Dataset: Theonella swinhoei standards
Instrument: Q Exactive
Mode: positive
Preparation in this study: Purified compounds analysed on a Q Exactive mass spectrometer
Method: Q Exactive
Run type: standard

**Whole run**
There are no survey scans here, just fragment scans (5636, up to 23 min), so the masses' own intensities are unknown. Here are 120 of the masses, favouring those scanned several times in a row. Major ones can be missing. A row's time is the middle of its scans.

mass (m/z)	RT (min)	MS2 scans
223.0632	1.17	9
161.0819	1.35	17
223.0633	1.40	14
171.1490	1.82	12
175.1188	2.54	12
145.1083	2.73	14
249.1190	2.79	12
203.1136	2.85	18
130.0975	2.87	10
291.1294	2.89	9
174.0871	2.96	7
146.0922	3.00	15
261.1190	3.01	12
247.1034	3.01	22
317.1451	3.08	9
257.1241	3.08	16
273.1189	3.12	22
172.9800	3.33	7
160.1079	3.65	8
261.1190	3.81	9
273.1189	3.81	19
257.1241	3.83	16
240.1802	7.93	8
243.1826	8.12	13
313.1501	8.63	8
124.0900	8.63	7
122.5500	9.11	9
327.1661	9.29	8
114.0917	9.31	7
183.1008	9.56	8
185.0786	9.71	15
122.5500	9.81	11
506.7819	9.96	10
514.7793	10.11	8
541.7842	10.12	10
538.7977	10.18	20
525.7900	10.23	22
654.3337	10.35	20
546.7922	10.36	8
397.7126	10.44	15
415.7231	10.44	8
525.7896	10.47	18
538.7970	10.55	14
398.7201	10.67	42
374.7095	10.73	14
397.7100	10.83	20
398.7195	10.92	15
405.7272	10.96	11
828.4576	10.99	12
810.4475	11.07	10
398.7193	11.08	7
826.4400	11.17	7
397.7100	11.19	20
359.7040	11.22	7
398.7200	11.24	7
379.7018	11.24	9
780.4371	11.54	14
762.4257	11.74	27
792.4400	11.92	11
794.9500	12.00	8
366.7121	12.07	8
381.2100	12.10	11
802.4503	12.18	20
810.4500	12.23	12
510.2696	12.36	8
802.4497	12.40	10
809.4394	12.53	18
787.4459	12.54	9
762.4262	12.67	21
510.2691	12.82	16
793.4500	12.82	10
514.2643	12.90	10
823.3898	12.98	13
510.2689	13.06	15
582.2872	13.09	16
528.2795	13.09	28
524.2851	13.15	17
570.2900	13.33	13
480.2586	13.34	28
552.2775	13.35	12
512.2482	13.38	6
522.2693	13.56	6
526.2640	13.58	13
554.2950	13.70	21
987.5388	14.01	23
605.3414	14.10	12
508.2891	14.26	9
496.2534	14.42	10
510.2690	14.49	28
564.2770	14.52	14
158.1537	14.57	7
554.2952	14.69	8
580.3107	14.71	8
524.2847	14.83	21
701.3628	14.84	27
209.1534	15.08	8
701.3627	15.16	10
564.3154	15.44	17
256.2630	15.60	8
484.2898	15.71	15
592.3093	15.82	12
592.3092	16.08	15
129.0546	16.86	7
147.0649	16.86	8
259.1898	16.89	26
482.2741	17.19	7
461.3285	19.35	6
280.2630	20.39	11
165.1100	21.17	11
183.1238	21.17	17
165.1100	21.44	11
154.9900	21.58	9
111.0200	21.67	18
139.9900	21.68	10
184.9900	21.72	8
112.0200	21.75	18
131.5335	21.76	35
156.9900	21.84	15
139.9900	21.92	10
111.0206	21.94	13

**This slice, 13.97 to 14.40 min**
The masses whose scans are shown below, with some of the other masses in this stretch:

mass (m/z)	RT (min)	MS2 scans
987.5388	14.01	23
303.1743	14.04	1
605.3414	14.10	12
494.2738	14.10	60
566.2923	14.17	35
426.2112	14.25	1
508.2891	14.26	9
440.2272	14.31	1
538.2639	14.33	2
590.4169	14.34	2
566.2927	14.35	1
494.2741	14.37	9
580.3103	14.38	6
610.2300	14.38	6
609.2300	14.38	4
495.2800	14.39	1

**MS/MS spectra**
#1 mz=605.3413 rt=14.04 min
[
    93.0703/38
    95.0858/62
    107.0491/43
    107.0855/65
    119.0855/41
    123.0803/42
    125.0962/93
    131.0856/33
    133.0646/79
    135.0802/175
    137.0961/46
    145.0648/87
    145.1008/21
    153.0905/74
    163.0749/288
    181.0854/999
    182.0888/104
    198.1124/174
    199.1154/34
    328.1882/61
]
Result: Best ion formula, uncertain: C32H49N2O9+.
Fragment ions: 95.0858 C7H11+; 107.0491 C7H7O+; 107.0855 C8H11+; 119.0855 C9H11+; 123.0803 C8H11O+; 125.0962 C8H13O+; 133.0646 C9H9O+; 135.0802 C9H11O+; 137.0961 C9H13O+; 145.0648 C10H9O+; 153.0905 C9H13O2+; 163.0749 C10H11O2+; 181.0854 C10H13O3+; 198.1124 C10H16NO3+

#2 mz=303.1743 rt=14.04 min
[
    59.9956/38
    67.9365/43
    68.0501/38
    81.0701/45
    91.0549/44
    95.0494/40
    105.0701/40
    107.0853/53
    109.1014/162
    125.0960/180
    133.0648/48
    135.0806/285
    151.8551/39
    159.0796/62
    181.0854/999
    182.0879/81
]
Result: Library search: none. No formula scored well. By mass alone: 109.1014 C8H13+, 107.0853 C8H11+.

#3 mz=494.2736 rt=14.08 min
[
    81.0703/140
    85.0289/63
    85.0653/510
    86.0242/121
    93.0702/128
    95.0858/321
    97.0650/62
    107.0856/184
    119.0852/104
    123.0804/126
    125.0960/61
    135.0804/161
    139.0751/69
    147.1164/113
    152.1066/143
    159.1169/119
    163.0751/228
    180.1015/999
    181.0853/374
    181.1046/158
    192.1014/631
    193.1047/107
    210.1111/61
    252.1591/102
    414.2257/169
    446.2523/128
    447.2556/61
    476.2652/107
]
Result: Best ion formula, uncertain: C26H40NO8+.
Fragment ions: 81.0703 C6H9+; 85.0289 C4H5O2+; 85.0653 C5H9O+; 86.0242 C3H4NO2+; 93.0702 C7H9+; 95.0858 C7H11+; 97.0650 C6H9O+; 107.0856 C8H11+; 119.0852 C9H11+; 123.0804 C8H11O+; 125.0960 C8H13O+; 135.0804 C9H11O+; 139.0751 C8H11O2+; 147.1164 C11H15+; 152.1066 C9H14NO+; 159.1169 C12H15+; 163.0751 C10H11O2+; 180.1015 C10H14NO2+; 252.1591 C14H22NO3+; 414.2257 C21H34O8+•; 476.2652 C26H38NO7+ loss of H2O

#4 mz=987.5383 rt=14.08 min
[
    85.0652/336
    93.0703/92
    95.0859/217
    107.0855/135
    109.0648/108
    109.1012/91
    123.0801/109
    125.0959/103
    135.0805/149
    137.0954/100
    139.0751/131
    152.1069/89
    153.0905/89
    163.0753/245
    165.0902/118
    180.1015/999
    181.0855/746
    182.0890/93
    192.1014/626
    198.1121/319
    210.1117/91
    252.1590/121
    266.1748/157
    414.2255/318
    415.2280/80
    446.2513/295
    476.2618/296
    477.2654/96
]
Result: Best ion formula, uncertain: C52H79N2O16+.
Fragment ions: 85.0652 C5H9O+; 93.0703 C7H9+; 95.0859 C7H11+; 107.0855 C8H11+; 109.0648 C7H9O+; 109.1012 C8H13+; 123.0801 C8H11O+; 125.0959 C8H13O+; 135.0805 C9H11O+; 139.0751 C8H11O2+; 152.1069 C9H14NO+; 153.0905 C9H13O2+; 163.0753 C10H11O2+; 180.1015 C10H14NO2+; 181.0855 C10H13O3+; 198.1121 C10H16NO3+; 252.1590 C14H22NO3+; 266.1748 C15H24NO3+; 414.2255 C21H34O8+•; 446.2513 C22H38O9+•; 476.2618 C33H34NO2+

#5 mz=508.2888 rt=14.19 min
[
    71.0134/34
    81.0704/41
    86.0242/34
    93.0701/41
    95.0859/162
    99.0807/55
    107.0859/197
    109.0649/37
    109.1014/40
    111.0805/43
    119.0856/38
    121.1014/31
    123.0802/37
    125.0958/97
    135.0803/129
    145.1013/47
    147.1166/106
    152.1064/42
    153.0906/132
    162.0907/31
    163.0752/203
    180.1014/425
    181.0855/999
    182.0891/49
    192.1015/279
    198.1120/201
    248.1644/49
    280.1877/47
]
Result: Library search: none. No formula scored well. By mass alone: 147.1166 C11H15+, 107.0859 C8H11+, 99.0807 C6H11O+, 95.0859 C7H11+.

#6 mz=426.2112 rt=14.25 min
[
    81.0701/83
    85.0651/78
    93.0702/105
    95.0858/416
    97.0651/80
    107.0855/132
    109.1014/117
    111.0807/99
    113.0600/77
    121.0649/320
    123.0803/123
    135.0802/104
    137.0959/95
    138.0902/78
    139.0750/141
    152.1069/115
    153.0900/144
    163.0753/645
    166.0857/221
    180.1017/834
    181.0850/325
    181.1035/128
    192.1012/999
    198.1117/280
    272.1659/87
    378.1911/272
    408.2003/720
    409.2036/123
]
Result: Best ion formula, uncertain: C21H32NO8+.
Possible structures for C21H31NO8 [M+H]+ (probability): CC(=O)OC1CCN2CC=C(COC(=O)C(OC(C)=O)(C(C)C)C(C)OC(C)=O)C12: 14%; not listed: 86%
Fragment ions: 81.0701 C6H9+; 85.0651 C5H9O+; 93.0702 C7H9+; 95.0858 C7H11+; 97.0651 C6H9O+; 107.0855 C8H11+; 109.1014 C8H13+; 111.0807 C7H11O+; 113.0600 C6H9O2+; 121.0649 C8H9O+; 123.0803 C8H11O+; 135.0802 C9H11O+; 137.0959 C9H13O+; 139.0750 C8H11O2+; 152.1069 C9H14NO+; 163.0753 C10H11O2+; 180.1017 C10H14NO2+; 272.1659 C17H22NO2+; 378.1911 C20H28NO6+ loss of CH4O2

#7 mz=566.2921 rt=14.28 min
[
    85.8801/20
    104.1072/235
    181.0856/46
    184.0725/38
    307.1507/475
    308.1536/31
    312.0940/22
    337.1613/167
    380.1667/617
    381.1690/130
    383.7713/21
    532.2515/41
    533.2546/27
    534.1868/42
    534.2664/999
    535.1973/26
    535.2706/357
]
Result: [M+Na]+ of C27H45NO10; a weak lead is C=C1CC(OC)(C(O)C(=O)NC2OCOC3C2OC(CC(O)CCCC=O)C(C)(C)C3OC)OC(C)C1C or something close to it.
Possible structures for C27H45NO10 [M+Na]+ (probability): C=C1CC(OC)(C(O)C(=O)NC2OCOC3C2OC(CC(O)CCCC=O)C(C)(C)C3OC)OC(C)C1C: 42%; C=C1CC(OC)(C(O)C(=O)NC2OCOC3C2OC(CC2CCCC(O)O2)C(C)(C)C3OC)OC(C)C1C: 21%; C=C1CC(OC)(C(O)C(=O)NC2OCOC3CC(C)(C)C(CC(O)CCCC(=O)OC)OC32)OC(C)C1C: 7%; not listed: 30%
Fragment ions: 104.1072 C5H14NO+; 181.0856 C10H13O3+; 534.2664 C26H41NNaO9+ loss of CH4O

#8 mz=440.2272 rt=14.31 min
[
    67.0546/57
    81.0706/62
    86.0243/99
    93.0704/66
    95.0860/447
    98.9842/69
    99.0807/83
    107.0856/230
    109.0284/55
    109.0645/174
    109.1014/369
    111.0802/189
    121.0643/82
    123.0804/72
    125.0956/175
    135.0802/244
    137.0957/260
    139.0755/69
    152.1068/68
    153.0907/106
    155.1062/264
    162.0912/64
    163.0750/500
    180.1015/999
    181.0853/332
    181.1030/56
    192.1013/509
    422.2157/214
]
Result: Best ion formula, uncertain: C22H34NO8+.
Fragment ions: 67.0546 C5H7+; 81.0706 C6H9+; 93.0704 C7H9+; 95.0860 C7H11+; 99.0807 C6H11O+; 107.0856 C8H11+; 109.0284 C6H5O2+; 109.0645 C7H9O+; 109.1014 C8H13+; 111.0802 C7H11O+; 121.0643 C8H9O+; 123.0804 C8H11O+; 125.0956 C8H13O+; 135.0802 C9H11O+; 137.0957 C9H13O+; 139.0755 C8H11O2+; 152.1068 C9H14NO+; 153.0907 C9H13O2+; 155.1062 C9H15O2+; 162.0912 C10H12NO+; 163.0750 C10H11O2+; 180.1015 C10H14NO2+

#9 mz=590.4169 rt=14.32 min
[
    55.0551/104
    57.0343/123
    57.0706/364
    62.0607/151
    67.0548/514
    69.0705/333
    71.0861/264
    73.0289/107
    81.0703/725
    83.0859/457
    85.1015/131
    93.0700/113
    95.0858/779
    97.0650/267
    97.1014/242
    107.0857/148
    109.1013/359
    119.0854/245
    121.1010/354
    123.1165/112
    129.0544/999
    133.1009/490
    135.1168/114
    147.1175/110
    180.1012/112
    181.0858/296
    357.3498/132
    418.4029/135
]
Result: C31H61NO7P+; most likely C31H60NO7P as [M+H]+. No structure assigned. Likely class: Glycerophospholipids.
Fragment ions: 55.0551 C4H7+; 57.0343 C3H5O+; 57.0706 C4H9+; 62.0607 C2H8NO+; 67.0548 C5H7+; 69.0705 C5H9+; 71.0861 C5H11+; 73.0289 C3H5O2+; 81.0703 C6H9+; 83.0859 C6H11+; 85.1015 C6H13+; 93.0700 C7H9+; 95.0858 C7H11+; 97.0650 C6H9O+; 97.1014 C7H13+; 107.0857 C8H11+; 109.1013 C8H13+; 119.0854 C9H11+; 121.1010 C9H13+; 123.1165 C9H15+; 129.0544 C6H9O3+; 133.1009 C10H13+; 135.1168 C10H15+; 147.1175 C11H15+; 181.0858 C10H13O3+

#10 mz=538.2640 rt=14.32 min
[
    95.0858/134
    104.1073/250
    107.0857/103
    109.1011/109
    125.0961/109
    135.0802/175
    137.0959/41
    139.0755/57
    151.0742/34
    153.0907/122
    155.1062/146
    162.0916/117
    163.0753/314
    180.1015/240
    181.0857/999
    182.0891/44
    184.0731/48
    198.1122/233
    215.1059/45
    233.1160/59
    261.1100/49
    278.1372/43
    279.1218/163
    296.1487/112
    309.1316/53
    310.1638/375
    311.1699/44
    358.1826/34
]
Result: Best ion formula, uncertain: C27H40NO10+.
Fragment ions: 95.0858 C7H11+; 104.1073 C5H14NO+; 107.0857 C8H11+; 109.1011 C8H13+; 125.0961 C8H13O+; 135.0802 C9H11O+; 137.0959 C9H13O+; 139.0755 C8H11O2+; 153.0907 C9H13O2+; 155.1062 C9H15O2+; 162.0916 C10H12NO+; 163.0753 C10H11O2+; 180.1015 C10H14NO2+; 181.0857 C10H13O3+; 198.1122 C10H16NO3+; 296.1487 C15H22NO5+

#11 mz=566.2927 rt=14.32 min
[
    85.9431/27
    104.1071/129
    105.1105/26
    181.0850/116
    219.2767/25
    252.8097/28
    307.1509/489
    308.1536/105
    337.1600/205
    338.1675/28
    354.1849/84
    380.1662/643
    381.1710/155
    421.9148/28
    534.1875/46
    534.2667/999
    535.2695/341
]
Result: [M+Na]+ of C27H45NO10; a weak lead is C=C1CC(OC)(C(O)C(=O)NC2OCOC3C2OC(CC(O)CCCC=O)C(C)(C)C3OC)OC(C)C1C or something close to it.
Possible structures for C27H45NO10 [M+Na]+ (probability): C=C1CC(OC)(C(O)C(=O)NC2OCOC3C2OC(CC(O)CCCC=O)C(C)(C)C3OC)OC(C)C1C: 42%; C=C1CC(OC)(C(O)C(=O)NC2OCOC3C2OC(CC2CCCC(O)O2)C(C)(C)C3OC)OC(C)C1C: 21%; C=C1CC(OC)(C(O)C(=O)NC2OCOC3CC(C)(C)C(CC(O)CCCC(=O)OC)OC32)OC(C)C1C: 7%; not listed: 30%
Fragment ions: 104.1071 C5H14NO+; 534.2667 C26H41NNaO9+ loss of CH4O

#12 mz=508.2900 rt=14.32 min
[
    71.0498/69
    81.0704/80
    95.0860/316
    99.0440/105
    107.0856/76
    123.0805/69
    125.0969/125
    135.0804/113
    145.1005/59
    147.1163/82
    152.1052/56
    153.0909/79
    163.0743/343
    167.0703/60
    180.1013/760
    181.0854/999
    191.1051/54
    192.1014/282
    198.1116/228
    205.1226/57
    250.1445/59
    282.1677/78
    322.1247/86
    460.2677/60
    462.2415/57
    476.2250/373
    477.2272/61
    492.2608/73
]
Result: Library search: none. No formula scored well. By mass alone: 125.0969 C8H13O+, 107.0856 C8H11+, 95.0860 C7H11+, 81.0704 C6H9+, 71.0498 C4H7O+.

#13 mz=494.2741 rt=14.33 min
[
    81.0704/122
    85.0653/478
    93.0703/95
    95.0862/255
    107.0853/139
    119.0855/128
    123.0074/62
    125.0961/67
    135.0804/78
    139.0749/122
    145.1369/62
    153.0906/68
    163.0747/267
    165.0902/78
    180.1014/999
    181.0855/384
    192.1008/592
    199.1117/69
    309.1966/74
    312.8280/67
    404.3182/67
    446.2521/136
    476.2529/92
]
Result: Best ion formula, uncertain: C26H40NO8+. A better scan would help confirm this.
Fragment ions: 81.0704 C6H9+; 85.0653 C5H9O+; 93.0703 C7H9+; 95.0862 C7H11+; 107.0853 C8H11+; 119.0855 C9H11+; 125.0961 C8H13O+; 135.0804 C9H11O+; 139.0749 C8H11O2+; 153.0906 C9H13O2+; 180.1014 C10H14NO2+; 181.0855 C10H13O3+; 199.1117 C14H15O+

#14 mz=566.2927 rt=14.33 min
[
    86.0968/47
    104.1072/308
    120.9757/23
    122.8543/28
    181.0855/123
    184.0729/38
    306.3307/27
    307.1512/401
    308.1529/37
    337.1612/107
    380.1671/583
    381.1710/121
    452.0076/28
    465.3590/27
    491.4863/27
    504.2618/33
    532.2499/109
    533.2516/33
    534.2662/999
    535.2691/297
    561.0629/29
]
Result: [M+Na]+ of C27H45NO10; a weak lead is C=C1CC(OC)(C(O)C(=O)NC2OCOC3C2OC(CC(O)CCCC=O)C(C)(C)C3OC)OC(C)C1C or something close to it.
Possible structures for C27H45NO10 [M+Na]+ (probability): C=C1CC(OC)(C(O)C(=O)NC2OCOC3C2OC(CC(O)CCCC=O)C(C)(C)C3OC)OC(C)C1C: 42%; C=C1CC(OC)(C(O)C(=O)NC2OCOC3C2OC(CC2CCCC(O)O2)C(C)(C)C3OC)OC(C)C1C: 21%; C=C1CC(OC)(C(O)C(=O)NC2OCOC3CC(C)(C)C(CC(O)CCCC(=O)OC)OC32)OC(C)C1C: 7%; not listed: 30%
Fragment ions: 86.0968 C5H12N+; 104.1072 C5H14NO+; 181.0855 C10H13O3+; 307.1512 C15H24NaO5+; 534.2662 C26H41NNaO9+ loss of CH4O

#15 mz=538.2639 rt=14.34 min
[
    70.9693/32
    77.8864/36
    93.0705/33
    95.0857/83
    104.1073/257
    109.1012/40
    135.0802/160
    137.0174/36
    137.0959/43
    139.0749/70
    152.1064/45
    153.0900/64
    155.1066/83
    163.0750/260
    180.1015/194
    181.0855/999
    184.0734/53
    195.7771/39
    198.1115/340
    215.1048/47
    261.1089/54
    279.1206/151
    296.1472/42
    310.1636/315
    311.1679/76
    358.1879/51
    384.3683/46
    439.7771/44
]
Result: Best ion formula, uncertain: C27H40NO10+.
Fragment ions: 95.0857 C7H11+; 104.1073 C5H14NO+; 109.1012 C8H13+; 135.0802 C9H11O+; 137.0959 C9H13O+; 139.0749 C8H11O2+; 152.1064 C9H14NO+; 155.1066 C9H15O2+; 163.0750 C10H11O2+; 180.1015 C10H14NO2+; 181.0855 C10H13O3+; 358.1879 C17H28NO7+

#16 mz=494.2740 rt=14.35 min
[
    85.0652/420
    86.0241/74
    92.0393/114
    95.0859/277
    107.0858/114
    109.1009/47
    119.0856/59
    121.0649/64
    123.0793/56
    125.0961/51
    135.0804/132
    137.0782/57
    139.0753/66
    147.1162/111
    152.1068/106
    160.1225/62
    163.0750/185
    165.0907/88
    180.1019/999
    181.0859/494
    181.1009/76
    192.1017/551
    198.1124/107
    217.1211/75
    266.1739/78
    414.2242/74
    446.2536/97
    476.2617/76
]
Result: Best ion formula, uncertain: C26H40NO8+.
Fragment ions: 85.0652 C5H9O+; 86.0241 C3H4NO2+; 95.0859 C7H11+; 107.0858 C8H11+; 109.1009 C8H13+; 119.0856 C9H11+; 121.0649 C8H9O+; 125.0961 C8H13O+; 135.0804 C9H11O+; 139.0753 C8H11O2+; 152.1068 C9H14NO+; 163.0750 C10H11O2+; 165.0907 C10H13O2+; 180.1019 C10H14NO2+; 181.0859 C10H13O3+; 181.1009 C14H13+; 192.1017 C11H14NO2+; 198.1124 C10H16NO3+; 446.2536 C25H36NO6+ loss of CH4O2

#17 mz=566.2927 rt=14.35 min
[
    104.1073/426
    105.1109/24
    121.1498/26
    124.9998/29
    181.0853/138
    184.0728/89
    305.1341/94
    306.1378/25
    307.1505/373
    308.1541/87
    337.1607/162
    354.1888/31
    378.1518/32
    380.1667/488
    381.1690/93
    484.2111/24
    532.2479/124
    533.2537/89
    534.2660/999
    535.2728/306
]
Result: C27H45NNaO10+; most likely C27H45NO10 as [M+Na]+. No structure assigned.

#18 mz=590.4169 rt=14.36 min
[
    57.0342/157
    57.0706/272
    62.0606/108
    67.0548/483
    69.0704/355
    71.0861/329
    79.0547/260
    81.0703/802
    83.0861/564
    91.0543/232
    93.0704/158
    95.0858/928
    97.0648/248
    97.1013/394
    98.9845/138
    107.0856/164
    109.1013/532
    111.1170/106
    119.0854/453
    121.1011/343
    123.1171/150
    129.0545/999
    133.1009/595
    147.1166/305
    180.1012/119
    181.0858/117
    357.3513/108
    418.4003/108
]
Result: C31H61NO7P+; most likely C31H60NO7P as [M+H]+. No structure assigned. Likely class: Glycerophospholipids.
Fragment ions: 57.0342 C3H5O+; 57.0706 C4H9+; 62.0606 C2H8NO+; 67.0548 C5H7+; 69.0704 C5H9+; 71.0861 C5H11+; 79.0547 C6H7+; 81.0703 C6H9+; 83.0861 C6H11+; 91.0543 C7H7+; 93.0704 C7H9+; 95.0858 C7H11+; 97.0648 C6H9O+; 97.1013 C7H13+; 98.9845 H4O4P+; 107.0856 C8H11+; 109.1013 C8H13+; 111.1170 C8H15+; 119.0854 C9H11+; 121.1011 C9H13+; 123.1171 C9H15+; 129.0545 C6H9O3+; 133.1009 C10H13+; 147.1166 C11H15+; 181.0858 C10H13O3+; 357.3513 C26H45+

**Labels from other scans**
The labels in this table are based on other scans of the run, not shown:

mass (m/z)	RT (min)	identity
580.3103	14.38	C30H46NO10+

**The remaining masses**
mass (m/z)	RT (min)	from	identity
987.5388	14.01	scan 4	tentatively C52H79N2O16+
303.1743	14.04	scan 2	unknown
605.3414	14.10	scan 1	tentatively C32H49N2O9+
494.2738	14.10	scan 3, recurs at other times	tentatively C26H40NO8+ (perhaps background, or a peak's tail)
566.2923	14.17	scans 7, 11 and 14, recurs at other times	tentatively C=C1CC(OC)(C(O)C(=O)NC2OCOC3C2OC(CC(O)CCCC=O)C(C)(C)C3OC)OC(C)C1C or an isomer, C27H45NO10 [M+Na]+ (perhaps background, or a peak's tail)
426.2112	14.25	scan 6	tentatively C21H32NO8+
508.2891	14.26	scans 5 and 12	unknown
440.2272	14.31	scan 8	tentatively C22H34NO8+
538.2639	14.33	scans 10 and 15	tentatively C27H40NO10+
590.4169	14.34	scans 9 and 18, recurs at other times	probably C31H60NO7P [M+H]+ (perhaps background, or a peak's tail)
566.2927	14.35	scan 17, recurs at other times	probably C27H45NO10 [M+Na]+ (perhaps background, or a peak's tail)
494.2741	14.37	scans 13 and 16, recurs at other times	tentatively C26H40NO8+ (perhaps background, or a peak's tail)
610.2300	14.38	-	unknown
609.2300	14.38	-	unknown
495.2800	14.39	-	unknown